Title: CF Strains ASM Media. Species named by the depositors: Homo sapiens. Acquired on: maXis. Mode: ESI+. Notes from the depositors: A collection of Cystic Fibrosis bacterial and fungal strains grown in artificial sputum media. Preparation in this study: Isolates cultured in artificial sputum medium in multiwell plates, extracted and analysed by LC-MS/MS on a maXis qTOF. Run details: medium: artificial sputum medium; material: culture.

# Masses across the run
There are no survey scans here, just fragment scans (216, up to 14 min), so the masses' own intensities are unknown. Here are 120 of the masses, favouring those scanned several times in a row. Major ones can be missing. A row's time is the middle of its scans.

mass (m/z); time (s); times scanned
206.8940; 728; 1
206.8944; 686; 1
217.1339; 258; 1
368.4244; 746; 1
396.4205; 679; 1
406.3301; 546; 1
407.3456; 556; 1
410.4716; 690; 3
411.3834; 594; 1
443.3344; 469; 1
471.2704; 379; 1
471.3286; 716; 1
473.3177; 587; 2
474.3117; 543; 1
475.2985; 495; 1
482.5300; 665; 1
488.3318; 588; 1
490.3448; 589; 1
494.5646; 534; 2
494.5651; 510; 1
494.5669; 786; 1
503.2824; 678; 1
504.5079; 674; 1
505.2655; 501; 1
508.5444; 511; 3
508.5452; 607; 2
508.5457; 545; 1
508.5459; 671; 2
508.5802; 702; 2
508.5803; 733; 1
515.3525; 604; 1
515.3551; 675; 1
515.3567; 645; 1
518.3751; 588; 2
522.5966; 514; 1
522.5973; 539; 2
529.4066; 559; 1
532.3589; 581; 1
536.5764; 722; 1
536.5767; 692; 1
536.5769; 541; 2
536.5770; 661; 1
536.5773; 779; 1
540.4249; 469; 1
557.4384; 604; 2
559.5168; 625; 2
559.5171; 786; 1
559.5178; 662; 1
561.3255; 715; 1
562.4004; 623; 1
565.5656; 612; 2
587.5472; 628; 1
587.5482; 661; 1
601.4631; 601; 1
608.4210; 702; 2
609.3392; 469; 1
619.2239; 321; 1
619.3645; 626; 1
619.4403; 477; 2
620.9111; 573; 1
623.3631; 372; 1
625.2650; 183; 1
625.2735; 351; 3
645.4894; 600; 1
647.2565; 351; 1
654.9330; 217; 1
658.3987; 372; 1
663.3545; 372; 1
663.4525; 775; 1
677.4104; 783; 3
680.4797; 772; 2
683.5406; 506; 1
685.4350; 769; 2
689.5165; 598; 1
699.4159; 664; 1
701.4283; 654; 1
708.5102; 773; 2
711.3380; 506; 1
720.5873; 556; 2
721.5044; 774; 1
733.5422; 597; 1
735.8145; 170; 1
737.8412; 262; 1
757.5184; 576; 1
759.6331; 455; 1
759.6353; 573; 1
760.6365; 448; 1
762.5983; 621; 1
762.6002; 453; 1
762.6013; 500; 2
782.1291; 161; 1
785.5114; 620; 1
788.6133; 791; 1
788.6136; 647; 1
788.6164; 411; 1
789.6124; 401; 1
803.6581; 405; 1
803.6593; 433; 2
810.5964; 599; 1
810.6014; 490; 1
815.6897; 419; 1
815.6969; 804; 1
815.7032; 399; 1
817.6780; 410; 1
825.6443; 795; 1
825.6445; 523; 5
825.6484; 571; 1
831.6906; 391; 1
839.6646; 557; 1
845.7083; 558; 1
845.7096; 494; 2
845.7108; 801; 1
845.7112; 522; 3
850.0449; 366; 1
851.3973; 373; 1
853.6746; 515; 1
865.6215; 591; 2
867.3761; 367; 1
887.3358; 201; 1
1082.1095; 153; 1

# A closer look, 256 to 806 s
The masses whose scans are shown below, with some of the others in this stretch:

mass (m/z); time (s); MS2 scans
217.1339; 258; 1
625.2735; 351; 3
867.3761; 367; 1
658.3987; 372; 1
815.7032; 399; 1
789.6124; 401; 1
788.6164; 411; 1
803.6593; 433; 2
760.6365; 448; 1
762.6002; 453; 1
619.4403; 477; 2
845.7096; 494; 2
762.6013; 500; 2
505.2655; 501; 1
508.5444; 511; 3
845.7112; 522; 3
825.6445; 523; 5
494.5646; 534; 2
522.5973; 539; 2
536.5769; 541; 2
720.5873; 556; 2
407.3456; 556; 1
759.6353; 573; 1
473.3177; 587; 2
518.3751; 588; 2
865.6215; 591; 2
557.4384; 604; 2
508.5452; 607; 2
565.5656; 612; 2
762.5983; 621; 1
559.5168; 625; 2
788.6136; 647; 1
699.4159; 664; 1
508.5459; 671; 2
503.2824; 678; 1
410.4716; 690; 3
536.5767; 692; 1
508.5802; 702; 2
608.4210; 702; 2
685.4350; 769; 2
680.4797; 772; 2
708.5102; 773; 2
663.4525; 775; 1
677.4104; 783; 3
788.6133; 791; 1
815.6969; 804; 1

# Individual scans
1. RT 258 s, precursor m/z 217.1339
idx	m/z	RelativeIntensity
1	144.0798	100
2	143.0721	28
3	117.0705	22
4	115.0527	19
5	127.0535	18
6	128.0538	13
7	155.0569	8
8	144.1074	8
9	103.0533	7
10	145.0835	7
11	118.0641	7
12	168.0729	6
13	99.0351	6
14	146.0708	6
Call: Ion formula probably C13H17N2O+. The call may need more than this one scan. Confidence 0.63.
Candidates for C13H16N2O [M+H]+, with the chance of each: C3:0 Tryptamine, CCC(=O)NCCc1c[nH]c2ccccc12, p=0.10; 1-[2-(1H-indol-3-yl)ethylamino]propan-2-one, CC(=O)CNCCc1c[nH]c2ccccc12, p=0.06; not listed, p=0.84
Peak formulas, by exact mass: 103.0533 C8H7+; 117.0705 C9H9+; 118.0641 C8H8N+ (loss of C5H9NO); 127.0535 C10H7+ (loss of C3H10N2O); 144.0798 C10H10N+ (loss of C3H7NO)

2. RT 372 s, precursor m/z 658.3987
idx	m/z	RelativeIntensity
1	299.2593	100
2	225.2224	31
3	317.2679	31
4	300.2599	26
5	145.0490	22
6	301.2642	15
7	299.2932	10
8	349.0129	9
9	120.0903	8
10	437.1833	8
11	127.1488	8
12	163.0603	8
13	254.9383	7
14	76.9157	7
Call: Ion formula probably C30H60NO14+. Confidence 0.79.
Candidates for C30H56O14 [M+NH4]+, with the chance of each: CCCCCCCCC(O)C(O)CCCCCCCC(=O)OCC1OC(CO)(OC2OC(CO)C(O)C(O)C2O)C(O)C1O, p=0.13; CCCCCCCCC(O)C(O)CCCCCCCC(=O)OCC1OC(OC2(CO)OC(CO)C(O)C2O)C(O)C(O)C1O, p=0.07; not listed, p=0.80
Peak formulas, by exact mass: 127.1488 C9H19+; 145.0490 C6H9O4+; 163.0603 C6H11O5+; 225.2224 C15H29O+; 299.2593 C18H35O3+; 299.2932 C19H39O2+; 317.2679 C18H37O4+; 437.1833 C15H33O14+

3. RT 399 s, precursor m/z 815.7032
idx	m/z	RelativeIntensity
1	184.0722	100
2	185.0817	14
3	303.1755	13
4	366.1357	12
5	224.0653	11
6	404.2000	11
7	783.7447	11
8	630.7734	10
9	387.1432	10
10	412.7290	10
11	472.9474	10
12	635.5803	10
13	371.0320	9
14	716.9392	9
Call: sphingomyelin; SM 42:1;O2; C47H95N2O6P; [M+H]+.
Peak formulas, by exact mass: 184.0722 C5H15NO4P+

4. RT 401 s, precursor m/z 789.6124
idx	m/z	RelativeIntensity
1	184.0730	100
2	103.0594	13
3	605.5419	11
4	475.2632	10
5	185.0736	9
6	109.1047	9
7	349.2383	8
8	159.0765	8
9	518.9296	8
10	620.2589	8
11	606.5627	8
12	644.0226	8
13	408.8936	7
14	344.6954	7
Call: Ion formula probably C43H86N2O8P+.
Peak formulas, by exact mass: 159.0765 C6H11N2O3+; 184.0730 C5H15NO4P+

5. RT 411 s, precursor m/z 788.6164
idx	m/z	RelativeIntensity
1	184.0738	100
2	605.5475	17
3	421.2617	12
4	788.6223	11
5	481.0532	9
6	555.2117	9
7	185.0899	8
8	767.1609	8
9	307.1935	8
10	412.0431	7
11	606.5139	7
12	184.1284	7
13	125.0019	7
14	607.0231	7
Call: Fragments are those of a phosphatidylcholine. Mass fits PC 36:1, C44H86NO8P, as [M+H]+.
Peak formulas, by exact mass: 184.0738 C5H15NO4P+; 788.6223 C44H87NO8P+ precursor

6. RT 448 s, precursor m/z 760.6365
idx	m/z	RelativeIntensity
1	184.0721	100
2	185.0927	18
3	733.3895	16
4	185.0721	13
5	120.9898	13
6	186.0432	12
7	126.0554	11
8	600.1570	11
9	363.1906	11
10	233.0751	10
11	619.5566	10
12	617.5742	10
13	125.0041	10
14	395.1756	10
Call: Likely formula C42H83N2O6P ([M+NH4]+, ion C42H87N3O6P+). Confidence 0.74.
Peak formulas, by exact mass: 126.0554 C6H8NO2+

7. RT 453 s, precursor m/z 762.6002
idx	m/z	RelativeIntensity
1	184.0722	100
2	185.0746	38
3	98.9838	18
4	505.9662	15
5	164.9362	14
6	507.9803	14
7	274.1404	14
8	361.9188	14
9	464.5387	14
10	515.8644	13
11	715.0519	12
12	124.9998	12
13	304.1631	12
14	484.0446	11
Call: phosphatidylcholine; PC 34:0; C42H84NO8P; [M+H]+.
Peak formulas, by exact mass: 98.9838 H4O4P+; 124.9998 C2H6O4P+; 184.0722 C5H15NO4P+; 274.1404 C9H25NO6P+

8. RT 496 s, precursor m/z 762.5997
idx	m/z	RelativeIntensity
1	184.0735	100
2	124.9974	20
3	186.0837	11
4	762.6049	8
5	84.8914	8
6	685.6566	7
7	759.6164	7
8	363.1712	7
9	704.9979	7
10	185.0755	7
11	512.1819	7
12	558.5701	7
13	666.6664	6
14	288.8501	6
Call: Lipid: PC 34:0 (C42H84NO8P, [M+H]+).
Peak formulas, by exact mass: 184.0735 C5H15NO4P+; 363.1712 C20H28O4P+; 762.6049 C42H85NO8P+ precursor

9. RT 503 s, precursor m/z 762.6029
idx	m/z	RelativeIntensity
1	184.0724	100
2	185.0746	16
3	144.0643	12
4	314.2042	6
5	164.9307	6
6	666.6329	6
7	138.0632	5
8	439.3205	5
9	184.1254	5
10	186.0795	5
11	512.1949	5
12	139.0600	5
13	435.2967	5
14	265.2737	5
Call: phosphatidylcholine; PC 34:0; C42H84NO8P; [M+H]+.
Peak formulas, by exact mass: 139.0600 C4H11O5+; 144.0643 C6H10NO3+; 184.0724 C5H15NO4P+; 439.3205 C22H48O6P+

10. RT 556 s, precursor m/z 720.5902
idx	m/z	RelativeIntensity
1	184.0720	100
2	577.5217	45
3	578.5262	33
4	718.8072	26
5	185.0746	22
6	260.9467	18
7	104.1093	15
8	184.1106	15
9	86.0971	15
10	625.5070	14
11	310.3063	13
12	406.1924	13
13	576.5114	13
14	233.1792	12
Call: [M+H]+ of PC O-32:0, C40H82NO7P (rule-based lipid annotation).
Peak formulas, by exact mass: 86.0971 C5H12N+; 184.0720 C5H15NO4P+; 576.5114 C33H71NO4P+; 577.5217 C37H69O4+; 578.5262 C33H73NO4P+

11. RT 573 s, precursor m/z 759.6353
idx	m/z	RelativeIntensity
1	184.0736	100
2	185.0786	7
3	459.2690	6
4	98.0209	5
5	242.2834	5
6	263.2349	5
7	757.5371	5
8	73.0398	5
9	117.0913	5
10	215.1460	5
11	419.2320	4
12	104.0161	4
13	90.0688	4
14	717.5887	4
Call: Level 3: SM 38:1;O2 | C43H87N2O6P | [M+H]+.
Peak formulas, by exact mass: 73.0398 C2H5N2O+; 117.0913 C6H13O2+; 184.0736 C5H15NO4P+; 242.2834 C16H36N+; 717.5887 C40H82N2O6P+ (loss of C3H6)

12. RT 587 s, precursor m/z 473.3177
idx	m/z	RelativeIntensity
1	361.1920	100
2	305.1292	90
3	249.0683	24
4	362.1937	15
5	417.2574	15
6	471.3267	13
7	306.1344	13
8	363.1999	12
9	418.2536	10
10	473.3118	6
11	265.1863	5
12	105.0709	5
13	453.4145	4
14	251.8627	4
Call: Likely formula C29H45O3P ([M+H]+, ion C29H46O3P+). Confidence 0.91.
Candidates for C29H45O3P [M+H]+, with the chance of each: CC(C)(C)c1ccc(OP(C)(=O)Oc2ccc(C(C)(C)C)cc2C(C)(C)C)c(C(C)(C)C)c1, p=0.25; bis(2,4-ditert-butylphenyl) methyl phosphite, COP(Oc1ccc(C(C)(C)C)cc1C(C)(C)C)Oc1ccc(C(C)(C)C)cc1C(C)(C)C, p=0.14; Cc1cc(C(C)(C)C)c(OP(O)Oc2ccc(C(C)(C)C)cc2C(C)(C)C)c(C(C)(C)C)c1, p=0.11; not listed, p=0.50
Peak formulas, by exact mass: 105.0709 C8H9+; 305.1292 C17H22O3P+; 361.1920 C21H30O3P+; 417.2574 C25H38O3P+ (loss of C4H8)

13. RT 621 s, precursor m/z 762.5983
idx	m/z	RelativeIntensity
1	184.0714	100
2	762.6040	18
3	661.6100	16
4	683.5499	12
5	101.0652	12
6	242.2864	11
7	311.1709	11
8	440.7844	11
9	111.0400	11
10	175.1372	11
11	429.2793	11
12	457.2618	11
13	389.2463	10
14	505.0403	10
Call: Lipid: PC 34:0 (C42H84NO8P, [M+H]+).

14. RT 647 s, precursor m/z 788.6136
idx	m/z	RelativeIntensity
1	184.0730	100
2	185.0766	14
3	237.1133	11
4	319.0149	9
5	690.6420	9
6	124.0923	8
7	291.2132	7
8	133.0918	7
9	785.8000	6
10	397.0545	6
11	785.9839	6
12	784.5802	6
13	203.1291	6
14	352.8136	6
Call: phosphatidylcholine; PC 36:1; C44H86NO8P; [M+H]+.
Peak formulas, by exact mass: 184.0730 C5H15NO4P+; 203.1291 C10H19O4+; 237.1133 C13H17O4+; 291.2132 C22H27+; 690.6420 C44H84NO4+ (loss of H3PO4)

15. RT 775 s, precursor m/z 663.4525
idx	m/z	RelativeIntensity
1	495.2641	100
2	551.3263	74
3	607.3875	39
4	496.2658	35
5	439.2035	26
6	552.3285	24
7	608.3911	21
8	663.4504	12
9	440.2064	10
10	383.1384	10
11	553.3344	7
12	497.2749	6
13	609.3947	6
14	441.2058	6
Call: Neutral formula C42H63O4P ([M+H]+); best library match Tris(2,4-di-tert-butylphenyl)phosphate, SMILES CC(C)(C)c1ccc(OP(=O)(Oc2ccc(C(C)(C)C)cc2C(C)(C)C)Oc2ccc(C(C)(C)C)cc2C(C)(C)C)c(C(C)(C)C)c1.
Peak formulas, by exact mass: 383.1384 C22H24O4P+; 439.2035 C26H32O4P+; 495.2641 C30H40O4P+; 551.3263 C34H48O4P+; 607.3875 C38H56O4P+ (loss of C4H8); 663.4504 C42H64O4P+ precursor

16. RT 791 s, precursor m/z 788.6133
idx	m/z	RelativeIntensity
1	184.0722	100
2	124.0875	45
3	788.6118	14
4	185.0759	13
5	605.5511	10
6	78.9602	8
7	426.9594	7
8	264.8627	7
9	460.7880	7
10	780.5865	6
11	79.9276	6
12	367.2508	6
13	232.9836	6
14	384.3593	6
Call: Level 3: PC 36:1 | C44H86NO8P | [M+H]+.
Peak formulas, by exact mass: 184.0722 C5H15NO4P+; 232.9836 C7H6O7P+; 605.5511 C39H73O4+; 788.6118 C44H87NO8P+ precursor

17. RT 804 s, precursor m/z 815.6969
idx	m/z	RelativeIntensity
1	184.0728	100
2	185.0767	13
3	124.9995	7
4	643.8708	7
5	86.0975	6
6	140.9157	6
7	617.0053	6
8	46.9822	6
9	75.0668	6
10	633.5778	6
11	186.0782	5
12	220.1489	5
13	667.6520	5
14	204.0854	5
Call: sphingomyelin; SM 42:1;O2; C47H95N2O6P; [M+H]+. Only the total of carbons and double bonds is known.
Peak formulas, by exact mass: 86.0975 C5H12N+; 184.0728 C5H15NO4P+

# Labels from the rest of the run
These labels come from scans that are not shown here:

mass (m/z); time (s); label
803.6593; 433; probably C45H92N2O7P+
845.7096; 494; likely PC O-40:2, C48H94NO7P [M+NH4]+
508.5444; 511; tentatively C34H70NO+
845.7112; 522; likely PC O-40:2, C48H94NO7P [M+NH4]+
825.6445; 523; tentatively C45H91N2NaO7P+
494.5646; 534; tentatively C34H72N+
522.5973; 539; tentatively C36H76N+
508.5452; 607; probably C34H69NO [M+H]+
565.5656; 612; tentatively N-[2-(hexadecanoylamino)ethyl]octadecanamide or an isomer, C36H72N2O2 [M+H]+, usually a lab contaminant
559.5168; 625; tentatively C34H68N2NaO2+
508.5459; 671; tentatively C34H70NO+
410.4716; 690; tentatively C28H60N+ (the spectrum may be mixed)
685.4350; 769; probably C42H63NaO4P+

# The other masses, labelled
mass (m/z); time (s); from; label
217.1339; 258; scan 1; tentatively C13H17N2O+
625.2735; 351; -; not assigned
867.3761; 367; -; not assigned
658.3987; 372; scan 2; tentatively C30H60NO14+
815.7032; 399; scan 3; SM 42:1;O2, C47H95N2O6P [M+H]+
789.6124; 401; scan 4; tentatively C43H86N2O8P+
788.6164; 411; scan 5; PC 36:1, C44H86NO8P [M+H]+
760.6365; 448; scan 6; probably C42H83N2O6P [M+NH4]+
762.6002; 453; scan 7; PC 34:0, C42H84NO8P [M+H]+
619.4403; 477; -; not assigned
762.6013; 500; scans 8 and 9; PC 34:0, C42H84NO8P [M+H]+
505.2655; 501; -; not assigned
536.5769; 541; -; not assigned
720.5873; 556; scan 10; PC O-32:0, C40H82NO7P [M+H]+
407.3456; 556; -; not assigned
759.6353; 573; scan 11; SM 38:1;O2, C43H87N2O6P [M+H]+
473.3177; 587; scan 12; probably C29H45O3P [M+H]+
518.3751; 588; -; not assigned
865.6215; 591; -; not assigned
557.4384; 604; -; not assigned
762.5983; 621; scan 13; PC 34:0, C42H84NO8P [M+H]+
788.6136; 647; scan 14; PC 36:1, C44H86NO8P [M+H]+
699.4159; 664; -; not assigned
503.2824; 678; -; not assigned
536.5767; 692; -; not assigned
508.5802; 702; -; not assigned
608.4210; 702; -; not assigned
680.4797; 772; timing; probably [M+NH4]+ of the molecule that gives 663.4525 (putatively Tris(2,4-di-tert-butylphenyl)phosphate), usually a lab contaminant
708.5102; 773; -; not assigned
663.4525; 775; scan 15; putatively Tris(2,4-di-tert-butylphenyl)phosphate, C42H63O4P [M+H]+, usually a lab contaminant
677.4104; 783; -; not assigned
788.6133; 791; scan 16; PC 36:1, C44H86NO8P [M+H]+
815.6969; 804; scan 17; SM 42:1;O2, C47H95N2O6P [M+H]+

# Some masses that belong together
- At 775 s, 2 masses probably come from one molecule, putatively Tris(2,4-di-tert-butylphenyl)phosphate (C42H63O4P), usually a lab contaminant: 663.4525 [M+H]+ and 680.4797 [M+NH4]+.